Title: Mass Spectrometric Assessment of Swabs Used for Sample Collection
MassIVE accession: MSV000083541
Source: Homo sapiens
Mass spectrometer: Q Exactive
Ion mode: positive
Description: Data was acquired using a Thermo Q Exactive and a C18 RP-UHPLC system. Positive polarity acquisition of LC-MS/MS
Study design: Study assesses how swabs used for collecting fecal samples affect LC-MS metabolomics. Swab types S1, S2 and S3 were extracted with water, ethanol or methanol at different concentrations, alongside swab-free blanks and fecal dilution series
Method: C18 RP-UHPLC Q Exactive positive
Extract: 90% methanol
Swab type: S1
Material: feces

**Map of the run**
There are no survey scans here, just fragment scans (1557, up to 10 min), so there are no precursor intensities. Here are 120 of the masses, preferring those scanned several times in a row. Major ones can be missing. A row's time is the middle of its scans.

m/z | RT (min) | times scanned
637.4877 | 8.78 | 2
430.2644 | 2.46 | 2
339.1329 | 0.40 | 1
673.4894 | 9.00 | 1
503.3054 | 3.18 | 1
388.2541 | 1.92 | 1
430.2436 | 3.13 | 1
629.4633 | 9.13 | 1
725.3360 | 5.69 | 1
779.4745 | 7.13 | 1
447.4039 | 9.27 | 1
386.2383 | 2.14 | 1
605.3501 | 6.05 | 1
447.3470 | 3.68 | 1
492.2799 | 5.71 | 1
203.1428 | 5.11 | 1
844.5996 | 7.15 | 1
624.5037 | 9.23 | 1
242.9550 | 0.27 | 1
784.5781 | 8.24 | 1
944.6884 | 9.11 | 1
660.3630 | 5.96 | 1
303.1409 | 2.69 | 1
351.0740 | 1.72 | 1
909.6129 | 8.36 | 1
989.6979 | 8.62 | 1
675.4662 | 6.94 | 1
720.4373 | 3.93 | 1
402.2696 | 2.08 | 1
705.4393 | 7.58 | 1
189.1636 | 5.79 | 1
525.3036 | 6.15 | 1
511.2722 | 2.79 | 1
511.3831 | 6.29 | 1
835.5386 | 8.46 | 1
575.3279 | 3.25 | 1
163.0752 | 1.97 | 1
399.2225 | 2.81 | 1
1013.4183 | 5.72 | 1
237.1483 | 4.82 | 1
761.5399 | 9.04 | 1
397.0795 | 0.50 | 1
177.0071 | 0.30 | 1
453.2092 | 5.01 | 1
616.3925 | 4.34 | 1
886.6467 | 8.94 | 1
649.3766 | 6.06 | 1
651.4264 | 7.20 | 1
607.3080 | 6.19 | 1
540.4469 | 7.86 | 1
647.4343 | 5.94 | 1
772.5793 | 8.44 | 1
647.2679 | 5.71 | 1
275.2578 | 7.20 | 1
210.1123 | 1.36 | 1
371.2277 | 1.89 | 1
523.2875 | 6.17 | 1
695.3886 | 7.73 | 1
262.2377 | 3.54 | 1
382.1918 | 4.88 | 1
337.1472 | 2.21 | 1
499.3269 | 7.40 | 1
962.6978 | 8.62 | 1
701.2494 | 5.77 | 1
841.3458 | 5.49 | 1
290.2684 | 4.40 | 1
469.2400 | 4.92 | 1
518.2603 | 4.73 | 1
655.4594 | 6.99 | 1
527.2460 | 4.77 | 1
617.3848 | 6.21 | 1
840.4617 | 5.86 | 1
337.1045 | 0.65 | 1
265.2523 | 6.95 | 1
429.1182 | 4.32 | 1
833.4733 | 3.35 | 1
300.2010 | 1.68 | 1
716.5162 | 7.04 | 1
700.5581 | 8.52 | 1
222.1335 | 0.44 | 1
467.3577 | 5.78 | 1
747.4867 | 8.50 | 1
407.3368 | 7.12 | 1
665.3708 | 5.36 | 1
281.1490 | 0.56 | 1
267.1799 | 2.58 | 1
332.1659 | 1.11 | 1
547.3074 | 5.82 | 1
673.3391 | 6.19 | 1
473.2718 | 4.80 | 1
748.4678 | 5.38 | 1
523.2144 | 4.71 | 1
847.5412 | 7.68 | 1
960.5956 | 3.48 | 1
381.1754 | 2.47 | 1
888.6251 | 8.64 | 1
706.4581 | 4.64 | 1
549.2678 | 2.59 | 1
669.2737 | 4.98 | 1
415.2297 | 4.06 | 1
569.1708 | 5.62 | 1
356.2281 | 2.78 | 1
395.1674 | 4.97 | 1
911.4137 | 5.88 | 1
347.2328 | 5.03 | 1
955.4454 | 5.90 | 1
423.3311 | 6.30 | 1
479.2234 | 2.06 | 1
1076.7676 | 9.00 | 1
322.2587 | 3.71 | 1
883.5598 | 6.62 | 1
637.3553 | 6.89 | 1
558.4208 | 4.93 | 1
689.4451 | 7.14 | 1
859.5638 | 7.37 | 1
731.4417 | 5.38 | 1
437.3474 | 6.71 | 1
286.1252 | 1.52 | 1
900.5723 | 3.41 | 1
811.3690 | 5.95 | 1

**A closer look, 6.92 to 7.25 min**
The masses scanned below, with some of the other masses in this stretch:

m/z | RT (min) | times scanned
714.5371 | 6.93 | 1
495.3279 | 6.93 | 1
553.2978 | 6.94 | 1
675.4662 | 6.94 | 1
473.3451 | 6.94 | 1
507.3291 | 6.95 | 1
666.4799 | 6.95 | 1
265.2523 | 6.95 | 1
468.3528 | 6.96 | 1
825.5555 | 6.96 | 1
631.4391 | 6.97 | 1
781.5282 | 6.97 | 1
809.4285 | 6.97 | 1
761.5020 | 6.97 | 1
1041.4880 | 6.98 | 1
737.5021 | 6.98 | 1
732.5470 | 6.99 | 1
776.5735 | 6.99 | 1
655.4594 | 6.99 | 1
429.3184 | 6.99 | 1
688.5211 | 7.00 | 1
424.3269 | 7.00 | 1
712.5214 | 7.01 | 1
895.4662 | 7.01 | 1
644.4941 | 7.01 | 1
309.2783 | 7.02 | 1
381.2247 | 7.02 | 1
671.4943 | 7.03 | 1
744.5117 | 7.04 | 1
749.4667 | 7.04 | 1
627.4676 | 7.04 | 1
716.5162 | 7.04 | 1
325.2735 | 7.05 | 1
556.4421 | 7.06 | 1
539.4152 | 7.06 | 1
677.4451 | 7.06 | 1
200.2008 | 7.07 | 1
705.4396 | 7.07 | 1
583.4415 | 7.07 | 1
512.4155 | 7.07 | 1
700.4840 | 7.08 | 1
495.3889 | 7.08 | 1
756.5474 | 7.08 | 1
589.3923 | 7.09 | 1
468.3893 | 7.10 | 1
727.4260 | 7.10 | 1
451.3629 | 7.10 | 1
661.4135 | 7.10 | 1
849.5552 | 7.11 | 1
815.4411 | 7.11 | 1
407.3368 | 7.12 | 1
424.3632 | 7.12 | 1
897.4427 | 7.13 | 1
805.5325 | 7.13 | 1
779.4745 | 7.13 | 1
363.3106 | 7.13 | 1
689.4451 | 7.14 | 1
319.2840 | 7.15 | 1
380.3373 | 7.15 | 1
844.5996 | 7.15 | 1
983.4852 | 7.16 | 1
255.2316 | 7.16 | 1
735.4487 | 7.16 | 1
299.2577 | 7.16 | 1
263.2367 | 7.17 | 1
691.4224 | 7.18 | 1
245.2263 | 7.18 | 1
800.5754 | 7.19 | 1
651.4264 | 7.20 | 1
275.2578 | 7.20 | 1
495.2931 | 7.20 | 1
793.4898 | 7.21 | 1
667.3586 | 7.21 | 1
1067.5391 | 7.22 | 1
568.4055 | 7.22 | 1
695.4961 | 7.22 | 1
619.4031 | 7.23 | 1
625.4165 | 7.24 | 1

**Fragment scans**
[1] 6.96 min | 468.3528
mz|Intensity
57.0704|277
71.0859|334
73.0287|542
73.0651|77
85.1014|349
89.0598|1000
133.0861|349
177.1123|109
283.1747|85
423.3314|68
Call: Likely formula C23H46O8 ([M+NH4]+, ion C23H50NO8+). Estimated probability 0.80.
Peak formulas, by exact mass: m/z 57.0704 C4H9+; m/z 71.0859 C5H11+; m/z 73.0287 C3H5O2+; m/z 73.0651 C4H9O+; m/z 85.1014 C6H13+; m/z 89.0598 C4H9O2+; m/z 283.1747 C12H27O7+; m/z 423.3314 C22H47O7+ (loss of CH3NO)
Candidates for C23H46O8 [M+NH4]+, with the chance of each: CCCCCCCCCCOCCOCCOCCOCCOCCOCCOC=O (in silico) 0.19; none of these 0.81

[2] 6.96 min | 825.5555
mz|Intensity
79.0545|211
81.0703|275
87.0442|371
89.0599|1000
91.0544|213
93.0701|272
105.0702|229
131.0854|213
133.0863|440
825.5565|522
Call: Best ion formula, uncertain: C40H82NaO15+. Another ion of the same compound would help confirm this. Estimated probability 0.73.
Peak formulas, by exact mass: m/z 79.0545 C6H7+; m/z 81.0703 C6H9+; m/z 87.0442 C4H7O2+; m/z 89.0599 C4H9O2+; m/z 91.0544 C7H7+; m/z 93.0701 C7H9+; m/z 105.0702 C8H9+; m/z 131.0854 C10H11+; m/z 825.5565 precursor

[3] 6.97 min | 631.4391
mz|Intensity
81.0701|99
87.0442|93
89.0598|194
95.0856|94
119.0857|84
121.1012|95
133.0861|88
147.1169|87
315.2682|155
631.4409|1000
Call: Likely formula C32H64O10 ([M+Na]+, ion C32H64NaO10+). Estimated probability 0.87. Likely class: Fatty Acyls. Another ion of the same compound would help confirm this.
Peak formulas, by exact mass: m/z 81.0701 C6H9+; m/z 87.0442 C4H7O2+; m/z 89.0598 C4H9O2+; m/z 95.0856 C7H11+; m/z 119.0857 C9H11+; m/z 121.1012 C9H13+; m/z 147.1169 C11H15+; m/z 315.2682 C22H35O+; m/z 631.4409 precursor

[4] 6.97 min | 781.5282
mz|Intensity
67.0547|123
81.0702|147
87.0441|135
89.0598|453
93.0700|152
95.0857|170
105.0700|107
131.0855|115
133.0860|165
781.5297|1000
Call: Likely formula C38H78O14 ([M+Na]+, ion C38H78NaO14+). Another ion of the same compound would help confirm this. Estimated probability 0.85.
Peak formulas, by exact mass: m/z 67.0547 C5H7+; m/z 81.0702 C6H9+; m/z 87.0441 C4H7O2+; m/z 89.0598 C4H9O2+; m/z 93.0700 C7H9+; m/z 95.0857 C7H11+; m/z 105.0700 C8H9+; m/z 131.0855 C10H11+; m/z 781.5297 precursor

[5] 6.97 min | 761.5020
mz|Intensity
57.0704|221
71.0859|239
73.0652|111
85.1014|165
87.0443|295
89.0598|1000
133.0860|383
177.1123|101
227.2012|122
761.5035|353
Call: Fragments with one fitting formula: 89.0598 C4H9O2+, 87.0443 C4H7O2+, 85.1014 C6H13+, 73.0652 C4H9O+, 71.0859 C5H11+, 57.0704 C4H9+. Commonly read as 89.0598 (polyethylene glycol unit), though other structures fit. No formula scored well. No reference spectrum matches.

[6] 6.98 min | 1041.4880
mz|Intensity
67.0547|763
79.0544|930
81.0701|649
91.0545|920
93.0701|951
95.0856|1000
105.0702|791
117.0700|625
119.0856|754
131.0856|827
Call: Fragments with one fitting formula: 131.0856 C10H11+, 119.0856 C9H11+, 117.0700 C9H9+, 105.0702 C8H9+, 95.0856 C7H11+, 93.0701 C7H9+, 91.0545 C7H7+, 81.0701 C6H9+, 79.0544 C6H7+, 67.0547 C5H7+. Commonly read as 91.0545 (benzyl or tropylium), though other structures fit. No formula scored well. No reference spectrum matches.

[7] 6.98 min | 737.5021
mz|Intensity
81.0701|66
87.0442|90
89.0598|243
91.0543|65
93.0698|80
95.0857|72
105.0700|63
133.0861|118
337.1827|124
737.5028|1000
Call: Likely formula C36H74O13 ([M+Na]+, ion C36H74NaO13+). Estimated probability 0.82. Likely class: Organooxygen compounds. Another ion of the same compound would help confirm this.
Peak formulas, by exact mass: m/z 81.0701 C6H9+; m/z 87.0442 C4H7O2+; m/z 89.0598 C4H9O2+; m/z 91.0543 C7H7+; m/z 93.0698 C7H9+; m/z 95.0857 C7H11+; m/z 105.0700 C8H9+; m/z 737.5028 precursor

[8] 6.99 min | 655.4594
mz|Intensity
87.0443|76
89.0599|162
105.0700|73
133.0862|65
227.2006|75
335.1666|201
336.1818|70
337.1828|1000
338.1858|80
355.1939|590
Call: Fragments with one fitting formula: 105.0700 C8H9+, 89.0599 C4H9O2+, 87.0443 C4H7O2+. Commonly read as 89.0599 (polyethylene glycol unit), though other structures fit. No formula scored well. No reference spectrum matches.

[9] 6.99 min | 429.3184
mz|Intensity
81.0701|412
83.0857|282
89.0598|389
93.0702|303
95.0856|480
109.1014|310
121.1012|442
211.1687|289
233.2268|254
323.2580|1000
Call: Tentatively Laureth-5, CCCCCCCCCCCCOCCOCCOCCOCCOCCO or a related isomer (C22H46O6, [M+Na]+). Another ion of the same compound would help confirm this. Estimated probability 0.51.
Peak formulas, by exact mass: m/z 81.0701 C6H9+; m/z 83.0857 C6H11+; m/z 93.0702 C7H9+; m/z 95.0856 C7H11+; m/z 109.1014 C8H13+; m/z 121.1012 C9H13+; m/z 211.1687 C13H23O2+; m/z 233.2268 C17H29+; m/z 323.2580 C20H35O3+

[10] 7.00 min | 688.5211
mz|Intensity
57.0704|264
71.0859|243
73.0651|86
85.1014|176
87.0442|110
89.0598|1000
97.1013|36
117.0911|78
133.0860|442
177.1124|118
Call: Tentatively CCCCCCCCCCCCOCCOCCOCCOCCOCCOCCOCCOCCOCCOCCOCCO or a related isomer (C34H70O12, [M+NH4]+). Estimated probability 0.57. Likely class: Organooxygen compounds.
Peak formulas, by exact mass: m/z 57.0704 C4H9+; m/z 71.0859 C5H11+; m/z 73.0651 C4H9O+; m/z 85.1014 C6H13+; m/z 87.0442 C4H7O2+; m/z 89.0598 C4H9O2+; m/z 117.0911 C6H13O2+

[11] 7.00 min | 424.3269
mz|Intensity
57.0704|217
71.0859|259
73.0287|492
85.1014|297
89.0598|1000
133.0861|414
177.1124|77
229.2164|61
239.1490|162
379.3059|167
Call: Likely formula C21H42O7 ([M+NH4]+, ion C21H46NO7+). Estimated probability 0.82. Likely class: Carboxylic acids and derivatives.
Peak formulas, by exact mass: m/z 57.0704 C4H9+; m/z 71.0859 C5H11+; m/z 73.0287 C3H5O2+; m/z 85.1014 C6H13+; m/z 89.0598 C4H9O2+; m/z 229.2164 C14H29O2+; m/z 239.1490 C10H23O6+; m/z 379.3059 C20H43O6+ (loss of CH3NO)
Candidates for C21H42O7 [M+NH4]+, with the chance of each: CCCCCCCCCCOCCOCCOCCOCCOCCOC=O (in silico) 0.17; none of these 0.83

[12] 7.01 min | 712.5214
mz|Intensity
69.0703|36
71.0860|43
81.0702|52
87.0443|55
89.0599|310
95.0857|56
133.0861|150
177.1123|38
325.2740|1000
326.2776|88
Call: Likely formula C36H70O12 ([M+NH4]+, ion C36H74NO12+). Estimated probability 0.75.
Peak formulas, by exact mass: m/z 71.0860 C5H11+; m/z 81.0702 C6H9+; m/z 87.0443 C4H7O2+; m/z 89.0599 C4H9O2+; m/z 95.0857 C7H11+; m/z 325.2740 C20H37O3+

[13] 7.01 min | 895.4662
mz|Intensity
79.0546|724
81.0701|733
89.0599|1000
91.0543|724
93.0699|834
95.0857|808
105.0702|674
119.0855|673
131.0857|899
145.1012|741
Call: Fragments with one fitting formula: 145.1012 C11H13+, 131.0857 C10H11+, 119.0855 C9H11+, 105.0702 C8H9+, 95.0857 C7H11+, 93.0699 C7H9+, 91.0543 C7H7+, 89.0599 C4H9O2+, 81.0701 C6H9+, 79.0546 C6H7+. Commonly read as 91.0543 (benzyl or tropylium), 89.0599 (polyethylene glycol unit), though other structures fit. No formula scored well. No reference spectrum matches.

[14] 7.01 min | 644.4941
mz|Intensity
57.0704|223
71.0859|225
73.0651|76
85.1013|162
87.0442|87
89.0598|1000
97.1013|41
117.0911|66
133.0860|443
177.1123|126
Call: Tentatively CCCCCCCCCCCCOCCOCCOCCOCCOCCOCCOCCOCCOCCOCCO or a related isomer (C32H66O11, [M+NH4]+). Estimated probability 0.53. Likely class: Organooxygen compounds.
Peak formulas, by exact mass: m/z 57.0704 C4H9+; m/z 71.0859 C5H11+; m/z 73.0651 C4H9O+; m/z 85.1013 C6H13+; m/z 87.0442 C4H7O2+; m/z 89.0598 C4H9O2+; m/z 97.1013 C7H13+; m/z 117.0911 C6H13O2+

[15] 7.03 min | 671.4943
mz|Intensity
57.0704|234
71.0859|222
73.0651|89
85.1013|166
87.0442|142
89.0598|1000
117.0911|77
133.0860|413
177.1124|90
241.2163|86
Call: Appears at about the same time as scan 10, and together they fit one molecule, C34H70O12, as [M+NH4]+ there and [M+H]+ here. Tentatively CCCCCCCCCCCCOCCOCCOCCOCCOCCOCCOCCOCCOCCOCCOCCO or a related isomer (C34H70O12, [M+H]+). Estimated probability 0.50. Likely class: Organooxygen compounds.
Peak formulas, by exact mass: m/z 57.0704 C4H9+; m/z 71.0859 C5H11+; m/z 73.0651 C4H9O+; m/z 85.1013 C6H13+; m/z 87.0442 C4H7O2+; m/z 89.0598 C4H9O2+; m/z 117.0911 C6H13O2+; m/z 241.2163 C15H29O2+

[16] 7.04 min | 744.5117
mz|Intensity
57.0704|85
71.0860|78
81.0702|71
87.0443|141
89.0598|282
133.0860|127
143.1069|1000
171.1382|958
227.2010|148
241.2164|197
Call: Tentatively CCCCCCCC(=O)OCCOCCOCCOCCOCCOCCOCCOCCOCCOCCOCCOC(=O)CCCCC or a related isomer (C36H70O14, [M+NH4]+). Estimated probability 0.51.
Peak formulas, by exact mass: m/z 57.0704 C4H9+; m/z 71.0860 C5H11+; m/z 81.0702 C6H9+; m/z 87.0443 C4H7O2+; m/z 89.0598 C4H9O2+; m/z 143.1069 C8H15O2+; m/z 171.1382 C10H19O2+; m/z 227.2010 C14H27O2+; m/z 241.2164 C15H29O2+
Candidates for C36H70O14 [M+NH4]+, with the chance of each: CCCCCCCC(=O)OCCOCCOCCOCCOCCOCCOCCOCCOCCOCCOCCOC(=O)CCCCC 0.20; CCCCCC(=O)OCCOCCOCCOCCOCCOCCOCCOCCOCCOCCOCCOC(=O)C(CC)CCCC 0.15; none of these 0.65

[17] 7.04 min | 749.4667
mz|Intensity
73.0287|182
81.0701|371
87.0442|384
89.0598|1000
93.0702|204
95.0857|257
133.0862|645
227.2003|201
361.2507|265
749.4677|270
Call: Elutes with scan 16, and the two masses fit one molecule, C36H70O14, as [M+NH4]+ there and [M+Na]+ here. The ion is then C36H70NaO14+.
Peak formulas, by exact mass: m/z 73.0287 C3H5O2+; m/z 81.0701 C6H9+; m/z 87.0442 C4H7O2+; m/z 89.0598 C4H9O2+; m/z 93.0702 C7H9+; m/z 95.0857 C7H11+; m/z 227.2003 C14H27O2+; m/z 749.4677 precursor

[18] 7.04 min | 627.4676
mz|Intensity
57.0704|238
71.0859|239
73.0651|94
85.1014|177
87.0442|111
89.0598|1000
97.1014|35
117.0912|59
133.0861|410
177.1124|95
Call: Elutes with scan 14, and the two masses fit one molecule, C32H66O11, as [M+NH4]+ there and [M+H]+ here. Tentatively CCCCCCCCCCCCOCCOCCOCCOCCOCCOCCOCCOCCOCCOCCO or a related isomer (C32H66O11, [M+H]+). Estimated probability 0.54. Likely class: Organooxygen compounds.
Peak formulas, by exact mass: m/z 57.0704 C4H9+; m/z 71.0859 C5H11+; m/z 73.0651 C4H9O+; m/z 85.1014 C6H13+; m/z 87.0442 C4H7O2+; m/z 89.0598 C4H9O2+; m/z 117.0912 C6H13O2+

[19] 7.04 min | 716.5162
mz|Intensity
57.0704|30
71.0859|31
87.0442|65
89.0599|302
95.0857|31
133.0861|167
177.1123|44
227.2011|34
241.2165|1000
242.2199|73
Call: Likely formula C35H70O13 ([M+NH4]+, ion C35H74NO13+). A better scan would help confirm this. Estimated probability 0.79.
Peak formulas, by exact mass: m/z 87.0442 C4H7O2+; m/z 89.0599 C4H9O2+; m/z 241.2165 C15H29O2+
Candidates for C35H70O13 [M+NH4]+, with the chance of each: CCCCCCCCCCCCCOCCOCCOCCOCCOCCOCCOCCOCCOCCOCCOCC(=O)O 0.35; none of these 0.65

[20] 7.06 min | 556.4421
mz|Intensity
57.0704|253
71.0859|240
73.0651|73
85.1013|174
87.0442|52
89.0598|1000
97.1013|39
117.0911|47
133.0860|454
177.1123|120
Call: Likely Octaethylene glycol monododecyl ether, CCCCCCCCCCCCOCCOCCOCCOCCOCCOCCOCCOCCO or a close isomer (C28H58O9, [M+NH4]+). Estimated probability 0.74. Likely class: Organooxygen compounds.
Peak formulas, by exact mass: m/z 57.0704 C4H9+; m/z 71.0859 C5H11+; m/z 73.0651 C4H9O+; m/z 85.1013 C6H13+; m/z 87.0442 C4H7O2+; m/z 89.0598 C4H9O2+; m/z 117.0911 C6H13O2+

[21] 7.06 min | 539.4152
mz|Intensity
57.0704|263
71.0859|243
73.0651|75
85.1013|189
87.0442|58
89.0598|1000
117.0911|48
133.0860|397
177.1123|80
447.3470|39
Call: Appears at about the same time as scan 20, and the two masses fit one molecule, C28H58O9, as [M+NH4]+ there and [M+H]+ here. Likely Octaethylene glycol monododecyl ether, CCCCCCCCCCCCOCCOCCOCCOCCOCCOCCOCCOCCO or a close isomer (C28H58O9, [M+H]+). Estimated probability 0.72. Likely class: Organooxygen compounds.
Peak formulas, by exact mass: m/z 57.0704 C4H9+; m/z 71.0859 C5H11+; m/z 73.0651 C4H9O+; m/z 85.1013 C6H13+; m/z 87.0442 C4H7O2+; m/z 89.0598 C4H9O2+; m/z 117.0911 C6H13O2+

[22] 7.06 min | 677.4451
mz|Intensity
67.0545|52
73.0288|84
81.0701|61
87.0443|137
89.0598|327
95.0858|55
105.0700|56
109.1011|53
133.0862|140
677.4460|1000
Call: Likely formula C33H66O12 ([M+Na]+, ion C33H66NaO12+). Another ion of the same compound would help confirm this. Estimated probability 0.81.
Peak formulas, by exact mass: m/z 67.0545 C5H7+; m/z 73.0288 C3H5O2+; m/z 81.0701 C6H9+; m/z 87.0443 C4H7O2+; m/z 89.0598 C4H9O2+; m/z 95.0858 C7H11+; m/z 105.0700 C8H9+; m/z 109.1011 C8H13+; m/z 677.4460 precursor

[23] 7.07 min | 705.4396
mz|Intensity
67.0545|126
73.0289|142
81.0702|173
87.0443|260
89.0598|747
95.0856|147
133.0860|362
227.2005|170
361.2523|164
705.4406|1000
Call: Tentatively CCCCCCCC(=O)OCCOCCOCCOCCOCCOCCOCCOCCOCCOCCOC(=O)CCCCC or a related isomer (C34H66O13, [M+Na]+). Estimated probability 0.51. Likely class: Fatty Acyls. Another ion of the same compound would help confirm this.
Peak formulas, by exact mass: m/z 67.0545 C5H7+; m/z 73.0289 C3H5O2+; m/z 81.0702 C6H9+; m/z 87.0443 C4H7O2+; m/z 89.0598 C4H9O2+; m/z 95.0856 C7H11+; m/z 227.2005 C14H27O2+; m/z 361.2523 C26H33O+; m/z 705.4406 precursor

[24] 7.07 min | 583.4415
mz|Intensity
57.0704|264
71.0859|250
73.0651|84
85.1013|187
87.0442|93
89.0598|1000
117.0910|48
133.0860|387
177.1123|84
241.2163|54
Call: Likely Polidocanol, CCCCCCCCCCCCOCCOCCOCCOCCOCCOCCOCCOCCOCCO or a close isomer (C30H62O10, [M+H]+). Estimated probability 0.86.
Peak formulas, by exact mass: m/z 57.0704 C4H9+; m/z 71.0859 C5H11+; m/z 73.0651 C4H9O+; m/z 85.1013 C6H13+; m/z 87.0442 C4H7O2+; m/z 89.0598 C4H9O2+; m/z 117.0910 C6H13O2+; m/z 241.2163 C15H29O2+

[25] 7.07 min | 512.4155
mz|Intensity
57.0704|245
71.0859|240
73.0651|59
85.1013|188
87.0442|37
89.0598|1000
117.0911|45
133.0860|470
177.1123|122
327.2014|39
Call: Tentatively Dodecylheptaglycol, CCCCCCCCCCCCOCCOCCOCCOCCOCCOCCOCCO or a related isomer (C26H54O8, [M+NH4]+). Estimated probability 0.54.
Peak formulas, by exact mass: m/z 57.0704 C4H9+; m/z 71.0859 C5H11+; m/z 73.0651 C4H9O+; m/z 85.1013 C6H13+; m/z 89.0598 C4H9O2+; m/z 117.0911 C6H13O2+

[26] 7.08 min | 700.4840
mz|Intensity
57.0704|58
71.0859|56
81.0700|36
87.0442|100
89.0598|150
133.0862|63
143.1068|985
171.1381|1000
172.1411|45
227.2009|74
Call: Elutes with scan 23, and the two masses fit one molecule, C34H66O13, as [M+Na]+ there and [M+NH4]+ here. Tentatively CCCCCCCC(=O)OCCOCCOCCOCCOCCOCCOCCOCCOCCOCCOC(=O)CCCCC or a related isomer (C34H66O13, [M+NH4]+). Estimated probability 0.51. Likely class: Fatty Acyls.
Peak formulas, by exact mass: m/z 57.0704 C4H9+; m/z 71.0859 C5H11+; m/z 87.0442 C4H7O2+; m/z 89.0598 C4H9O2+; m/z 143.1068 C8H15O2+; m/z 171.1381 C10H19O2+; m/z 227.2009 C14H27O2+
Candidates for C34H66O13 [M+NH4]+, with the chance of each: CCCCCCCC(=O)OCCOCCOCCOCCOCCOCCOCCOCCOCCOCCOC(=O)CCCCC 0.24; CCCCCC(=O)OCCOCCOCCOCCOCCOCCOCCOCCOCCOCCOC(=O)C(CC)CCCC 0.16; none of these 0.60

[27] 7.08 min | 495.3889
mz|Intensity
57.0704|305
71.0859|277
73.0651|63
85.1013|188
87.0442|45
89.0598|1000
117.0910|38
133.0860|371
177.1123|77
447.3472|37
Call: Comes out with scan 25, and together they fit one molecule, C26H54O8, as [M+NH4]+ there and [M+H]+ here. Tentatively Dodecylheptaglycol, CCCCCCCCCCCCOCCOCCOCCOCCOCCOCCOCCO or a related isomer (C26H54O8, [M+H]+). Estimated probability 0.51. Likely class: Organooxygen compounds.
Peak formulas, by exact mass: m/z 57.0704 C4H9+; m/z 71.0859 C5H11+; m/z 73.0651 C4H9O+; m/z 85.1013 C6H13+; m/z 87.0442 C4H7O2+; m/z 89.0598 C4H9O2+

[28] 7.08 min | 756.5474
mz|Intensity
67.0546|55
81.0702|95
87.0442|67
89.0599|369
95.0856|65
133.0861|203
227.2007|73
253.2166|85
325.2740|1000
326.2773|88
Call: Best ion formula, uncertain: C38H78NO13+. Estimated probability 0.53.
Peak formulas, by exact mass: m/z 67.0546 C5H7+; m/z 81.0702 C6H9+; m/z 87.0442 C4H7O2+; m/z 89.0599 C4H9O2+; m/z 95.0856 C7H11+; m/z 227.2007 C14H27O2+; m/z 253.2166 C16H29O2+; m/z 325.2740 C20H37O3+
Candidates for C38H74O13 [M+NH4]+, with the chance of each: CCCCCCC(O)CC=CCCCCCCCC(=O)OCCOCCOCCOCCOCCOCCOCCOCCOCCOCCO (in silico) 0.11; none of these 0.89

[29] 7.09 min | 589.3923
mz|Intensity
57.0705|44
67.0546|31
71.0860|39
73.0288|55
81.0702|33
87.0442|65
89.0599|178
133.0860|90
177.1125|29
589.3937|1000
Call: Likely formula C29H58O10 ([M+Na]+, ion C29H58NaO10+). Another ion of the same compound would help confirm this. Estimated probability 0.78.
Peak formulas, by exact mass: m/z 57.0705 C4H9+; m/z 67.0546 C5H7+; m/z 71.0860 C5H11+; m/z 73.0288 C3H5O2+; m/z 81.0702 C6H9+; m/z 87.0442 C4H7O2+; m/z 89.0599 C4H9O2+; m/z 589.3937 precursor

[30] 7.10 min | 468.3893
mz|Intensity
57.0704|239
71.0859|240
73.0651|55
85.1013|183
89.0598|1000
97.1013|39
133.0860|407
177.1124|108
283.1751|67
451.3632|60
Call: Tentatively Hexaethylene glycol monododecyl ether, CCCCCCCCCCCCOCCOCCOCCOCCOCCOCCO or a related isomer (C24H50O7, [M+NH4]+). Estimated probability 0.57. Likely class: Organooxygen compounds.
Peak formulas, by exact mass: m/z 57.0704 C4H9+; m/z 71.0859 C5H11+; m/z 73.0651 C4H9O+; m/z 85.1013 C6H13+; m/z 283.1751 C12H27O7+; m/z 451.3632 C24H51O7+ (loss of NH3)

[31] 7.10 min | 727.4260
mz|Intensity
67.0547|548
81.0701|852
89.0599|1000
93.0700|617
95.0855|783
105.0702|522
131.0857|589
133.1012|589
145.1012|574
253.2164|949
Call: Ranked ion formulas (unconfirmed): C38H63O13+, score 0.75. The first would be C38H62O13 as [M+H]+. Assuming C38H63O13+: assigned product ions: 253.2164 C16H29O2+, 145.1012 C11H13+, 131.0857 C10H11+, 105.0702 C8H9+, 95.0855 C7H11+, 93.0700 C7H9+, 89.0599 C4H9O2+, 81.0701 C6H9+, 67.0547 C5H7+. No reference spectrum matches.

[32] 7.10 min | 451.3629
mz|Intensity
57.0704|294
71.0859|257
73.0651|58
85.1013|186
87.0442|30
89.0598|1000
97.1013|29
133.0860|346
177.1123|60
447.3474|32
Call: Elutes with scan 30, and the two masses fit one molecule, C24H50O7, as [M+NH4]+ there and [M+H]+ here. Tentatively Hexaethylene glycol monododecyl ether, CCCCCCCCCCCCOCCOCCOCCOCCOCCOCCO or a related isomer (C24H50O7, [M+H]+). Estimated probability 0.54.
Peak formulas, by exact mass: m/z 57.0704 C4H9+; m/z 71.0859 C5H11+; m/z 73.0651 C4H9O+; m/z 85.1013 C6H13+

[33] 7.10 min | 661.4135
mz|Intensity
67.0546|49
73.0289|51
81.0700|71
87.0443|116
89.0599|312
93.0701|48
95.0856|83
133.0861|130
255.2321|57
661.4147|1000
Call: Likely formula C32H62O12 ([M+Na]+, ion C32H62NaO12+). Another ion of the same compound would help confirm this. Estimated probability 0.85.
Peak formulas, by exact mass: m/z 67.0546 C5H7+; m/z 73.0289 C3H5O2+; m/z 81.0700 C6H9+; m/z 87.0443 C4H7O2+; m/z 89.0599 C4H9O2+; m/z 93.0701 C7H9+; m/z 95.0856 C7H11+; m/z 255.2321 C16H31O2+; m/z 661.4147 precursor

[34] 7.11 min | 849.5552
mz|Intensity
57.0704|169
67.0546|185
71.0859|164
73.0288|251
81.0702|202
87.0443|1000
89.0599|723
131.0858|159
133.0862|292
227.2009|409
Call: Fragments with one fitting formula: 131.0858 C10H11+, 89.0599 C4H9O2+, 87.0443 C4H7O2+, 81.0702 C6H9+, 73.0288 C3H5O2+, 71.0859 C5H11+, 67.0546 C5H7+, 57.0704 C4H9+. Commonly read as 89.0599 (polyethylene glycol unit), though other structures fit. No formula scored well. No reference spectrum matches.

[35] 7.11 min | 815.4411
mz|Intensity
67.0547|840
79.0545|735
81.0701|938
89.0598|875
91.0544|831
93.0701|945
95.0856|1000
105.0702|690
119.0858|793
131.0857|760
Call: Best ion formula, uncertain: C41H67O16+. Estimated probability 0.89.
Peak formulas, by exact mass: m/z 67.0547 C5H7+; m/z 79.0545 C6H7+; m/z 81.0701 C6H9+; m/z 89.0598 C4H9O2+; m/z 91.0544 C7H7+; m/z 93.0701 C7H9+; m/z 95.0856 C7H11+; m/z 105.0702 C8H9+; m/z 119.0858 C9H11+; m/z 131.0857 C10H11+

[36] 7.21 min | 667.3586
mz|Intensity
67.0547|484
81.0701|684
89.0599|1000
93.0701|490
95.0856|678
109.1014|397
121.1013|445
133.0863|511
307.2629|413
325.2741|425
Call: Fragments with one fitting formula: 121.1013 C9H13+, 109.1014 C8H13+, 95.0856 C7H11+, 93.0701 C7H9+, 89.0599 C4H9O2+, 81.0701 C6H9+, 67.0547 C5H7+. Commonly read as 89.0599 (polyethylene glycol unit), though other structures fit. Ranked ion formulas (unconfirmed): C37H51N2O9+, score 0.23. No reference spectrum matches.

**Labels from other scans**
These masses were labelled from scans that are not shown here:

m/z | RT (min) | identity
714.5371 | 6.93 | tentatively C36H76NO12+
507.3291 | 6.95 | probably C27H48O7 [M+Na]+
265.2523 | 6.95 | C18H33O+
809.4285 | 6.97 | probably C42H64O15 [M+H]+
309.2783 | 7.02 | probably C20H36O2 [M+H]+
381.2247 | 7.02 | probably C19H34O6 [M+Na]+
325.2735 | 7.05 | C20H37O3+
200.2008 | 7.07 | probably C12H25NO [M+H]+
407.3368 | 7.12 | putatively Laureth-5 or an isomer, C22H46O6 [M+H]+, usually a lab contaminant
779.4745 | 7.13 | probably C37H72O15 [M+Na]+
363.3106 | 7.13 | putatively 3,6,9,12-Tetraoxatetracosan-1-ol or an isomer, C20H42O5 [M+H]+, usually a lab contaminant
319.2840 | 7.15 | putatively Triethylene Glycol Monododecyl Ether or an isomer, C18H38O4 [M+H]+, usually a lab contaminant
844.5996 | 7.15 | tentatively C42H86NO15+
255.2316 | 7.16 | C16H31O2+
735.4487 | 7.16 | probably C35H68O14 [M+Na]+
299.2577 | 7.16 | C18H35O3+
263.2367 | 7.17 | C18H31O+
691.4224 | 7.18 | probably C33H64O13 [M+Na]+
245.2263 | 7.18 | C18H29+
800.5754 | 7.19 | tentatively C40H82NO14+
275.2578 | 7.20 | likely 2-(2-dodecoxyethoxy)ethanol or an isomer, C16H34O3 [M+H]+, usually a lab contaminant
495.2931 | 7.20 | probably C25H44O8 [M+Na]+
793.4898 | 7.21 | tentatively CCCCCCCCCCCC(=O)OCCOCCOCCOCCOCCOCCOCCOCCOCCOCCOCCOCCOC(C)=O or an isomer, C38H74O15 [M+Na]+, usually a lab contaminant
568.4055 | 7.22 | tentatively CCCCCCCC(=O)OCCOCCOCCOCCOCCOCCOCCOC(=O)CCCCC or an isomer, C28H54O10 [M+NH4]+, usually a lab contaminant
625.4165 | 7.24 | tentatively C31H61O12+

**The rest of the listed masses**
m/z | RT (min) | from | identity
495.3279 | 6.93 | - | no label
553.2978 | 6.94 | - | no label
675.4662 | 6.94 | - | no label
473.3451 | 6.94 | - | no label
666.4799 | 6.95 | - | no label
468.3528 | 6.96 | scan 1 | probably C23H46O8 [M+NH4]+
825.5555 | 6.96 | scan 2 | tentatively C40H82NaO15+
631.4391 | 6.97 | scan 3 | probably C32H64O10 [M+Na]+
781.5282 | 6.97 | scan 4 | probably C38H78O14 [M+Na]+
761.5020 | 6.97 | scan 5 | no label
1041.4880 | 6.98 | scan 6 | no label
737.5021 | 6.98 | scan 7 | probably C36H74O13 [M+Na]+
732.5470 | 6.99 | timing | probably [M+NH4]+ of the molecule that gives 737.5021 (C36H74O13)
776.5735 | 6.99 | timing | probably [M+NH4]+ of the molecule that gives 781.5282 (C38H78O14)
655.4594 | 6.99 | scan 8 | no label
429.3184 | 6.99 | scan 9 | tentatively Laureth-5 or an isomer, C22H46O6 [M+Na]+, usually a lab contaminant
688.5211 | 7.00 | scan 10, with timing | probably [M+NH4]+ of the molecule that gives 671.4943 (C34H70O12), usually a lab contaminant
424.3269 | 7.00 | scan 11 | probably C21H42O7 [M+NH4]+
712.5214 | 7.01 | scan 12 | probably C36H70O12 [M+NH4]+
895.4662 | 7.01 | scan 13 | no label
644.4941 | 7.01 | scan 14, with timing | probably [M+NH4]+ of the molecule that gives 627.4676 (tentatively CCCCCCCCCCCCOCCOCCOCCOCCOCCOCCOCCOCCOCCOCCO or an isomer), usually a lab contaminant
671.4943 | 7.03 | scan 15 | tentatively CCCCCCCCCCCCOCCOCCOCCOCCOCCOCCOCCOCCOCCOCCOCCO or an isomer, C34H70O12 [M+H]+, usually a lab contaminant
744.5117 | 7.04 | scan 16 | tentatively CCCCCCCC(=O)OCCOCCOCCOCCOCCOCCOCCOCCOCCOCCOCCOC(=O)CCCCC or an isomer, C36H70O14 [M+NH4]+, usually a lab contaminant
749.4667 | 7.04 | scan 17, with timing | probably [M+Na]+ of the molecule that gives 744.5117 (C36H70O14), usually a lab contaminant
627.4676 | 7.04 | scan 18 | tentatively CCCCCCCCCCCCOCCOCCOCCOCCOCCOCCOCCOCCOCCOCCO or an isomer, C32H66O11 [M+H]+, usually a lab contaminant
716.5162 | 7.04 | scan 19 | probably C35H70O13 [M+NH4]+
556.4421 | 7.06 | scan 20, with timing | probably [M+NH4]+ of the molecule that gives 539.4152 (likely Octaethylene glycol monododecyl ether or an isomer), usually a lab contaminant
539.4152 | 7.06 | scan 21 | likely Octaethylene glycol monododecyl ether or an isomer, C28H58O9 [M+H]+, usually a lab contaminant
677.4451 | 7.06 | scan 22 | probably C33H66O12 [M+Na]+
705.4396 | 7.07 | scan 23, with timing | probably [M+Na]+ of the molecule that gives 700.4840 (C34H66O13), usually a lab contaminant
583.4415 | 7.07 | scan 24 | likely Polidocanol or an isomer, C30H62O10 [M+H]+, usually a lab contaminant
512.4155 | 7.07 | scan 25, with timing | probably [M+NH4]+ of the molecule that gives 495.3889 (tentatively Dodecylheptaglycol or an isomer), usually a lab contaminant
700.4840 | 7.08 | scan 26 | tentatively CCCCCCCC(=O)OCCOCCOCCOCCOCCOCCOCCOCCOCCOCCOC(=O)CCCCC or an isomer, C34H66O13 [M+NH4]+, usually a lab contaminant
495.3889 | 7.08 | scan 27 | tentatively Dodecylheptaglycol or an isomer, C26H54O8 [M+H]+, usually a lab contaminant
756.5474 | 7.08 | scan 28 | tentatively C38H78NO13+
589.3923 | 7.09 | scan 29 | probably C29H58O10 [M+Na]+
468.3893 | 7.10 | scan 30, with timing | probably [M+NH4]+ of the molecule that gives 451.3629 (tentatively Hexaethylene glycol monododecyl ether or an isomer), usually a lab contaminant
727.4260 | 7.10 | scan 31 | no label
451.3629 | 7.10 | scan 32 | tentatively Hexaethylene glycol monododecyl ether or an isomer, C24H50O7 [M+H]+, usually a lab contaminant
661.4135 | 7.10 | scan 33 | probably C32H62O12 [M+Na]+
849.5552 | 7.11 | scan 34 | no label
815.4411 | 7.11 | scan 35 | tentatively C41H67O16+
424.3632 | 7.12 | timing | probably [M+NH4]+ of the molecule that gives 407.3368 (putatively Laureth-5 or an isomer), usually a lab contaminant
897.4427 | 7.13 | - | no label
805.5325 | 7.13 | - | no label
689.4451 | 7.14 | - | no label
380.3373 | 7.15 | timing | probably [M+NH4]+ of the molecule that gives 363.3106 (putatively 3,6,9,12-Tetraoxatetracosan-1-ol or an isomer), usually a lab contaminant
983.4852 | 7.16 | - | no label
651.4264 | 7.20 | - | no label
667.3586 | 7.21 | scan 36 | no label
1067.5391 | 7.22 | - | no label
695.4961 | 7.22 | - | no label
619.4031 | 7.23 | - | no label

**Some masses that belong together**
- At 6.97 min, 2 masses probably come from one molecule, C38H78O14: 781.5282 [M+Na]+ and 776.5735 [M+NH4]+.
- At 6.98 min, 2 masses probably come from one molecule, C36H74O13: 737.5021 [M+Na]+ and 732.5470 [M+NH4]+.
- At 7.03 min, 2 masses probably come from one molecule, tentatively CCCCCCCCCCCCOCCOCCOCCOCCOCCOCCOCCOCCOCCOCCOCCO or an isomer (C34H70O12), usually a lab contaminant: 671.4943 [M+H]+ and 688.5211 [M+NH4]+.
- At 7.04 min, 2 masses probably come from one molecule, tentatively CCCCCCCC(=O)OCCOCCOCCOCCOCCOCCOCCOCCOCCOCCOCCOC(=O)CCCCC or an isomer (C36H70O14), usually a lab contaminant: 744.5117 [M+NH4]+ and 749.4667 [M+Na]+.
- At 7.04 min, 2 masses probably come from one molecule, tentatively CCCCCCCCCCCCOCCOCCOCCOCCOCCOCCOCCOCCOCCOCCO or an isomer (C32H66O11), usually a lab contaminant: 627.4676 [M+H]+ and 644.4941 [M+NH4]+.
- At 7.06 min, 2 masses probably come from one molecule, likely Octaethylene glycol monododecyl ether or an isomer (C28H58O9), usually a lab contaminant: 539.4152 [M+H]+ and 556.4421 [M+NH4]+.
- At 7.08 min, 2 masses probably come from one molecule, tentatively CCCCCCCC(=O)OCCOCCOCCOCCOCCOCCOCCOCCOCCOCCOC(=O)CCCCC or an isomer (C34H66O13), usually a lab contaminant: 700.4840 [M+NH4]+ and 705.4396 [M+Na]+.
- At 7.08 min, 2 masses probably come from one molecule, tentatively Dodecylheptaglycol or an isomer (C26H54O8), usually a lab contaminant: 495.3889 [M+H]+ and 512.4155 [M+NH4]+.
- At 7.10 min, 2 masses probably come from one molecule, tentatively Hexaethylene glycol monododecyl ether or an isomer (C24H50O7), usually a lab contaminant: 451.3629 [M+H]+ and 468.3893 [M+NH4]+.
- At 7.12 min, 2 masses probably come from one molecule, putatively Laureth-5 or an isomer (C22H46O6), usually a lab contaminant: 407.3368 [M+H]+ and 424.3632 [M+NH4]+.
- At 7.13 min, 2 masses probably come from one molecule, putatively 3,6,9,12-Tetraoxatetracosan-1-ol or an isomer (C20H42O5), usually a lab contaminant: 363.3106 [M+H]+ and 380.3373 [M+NH4]+.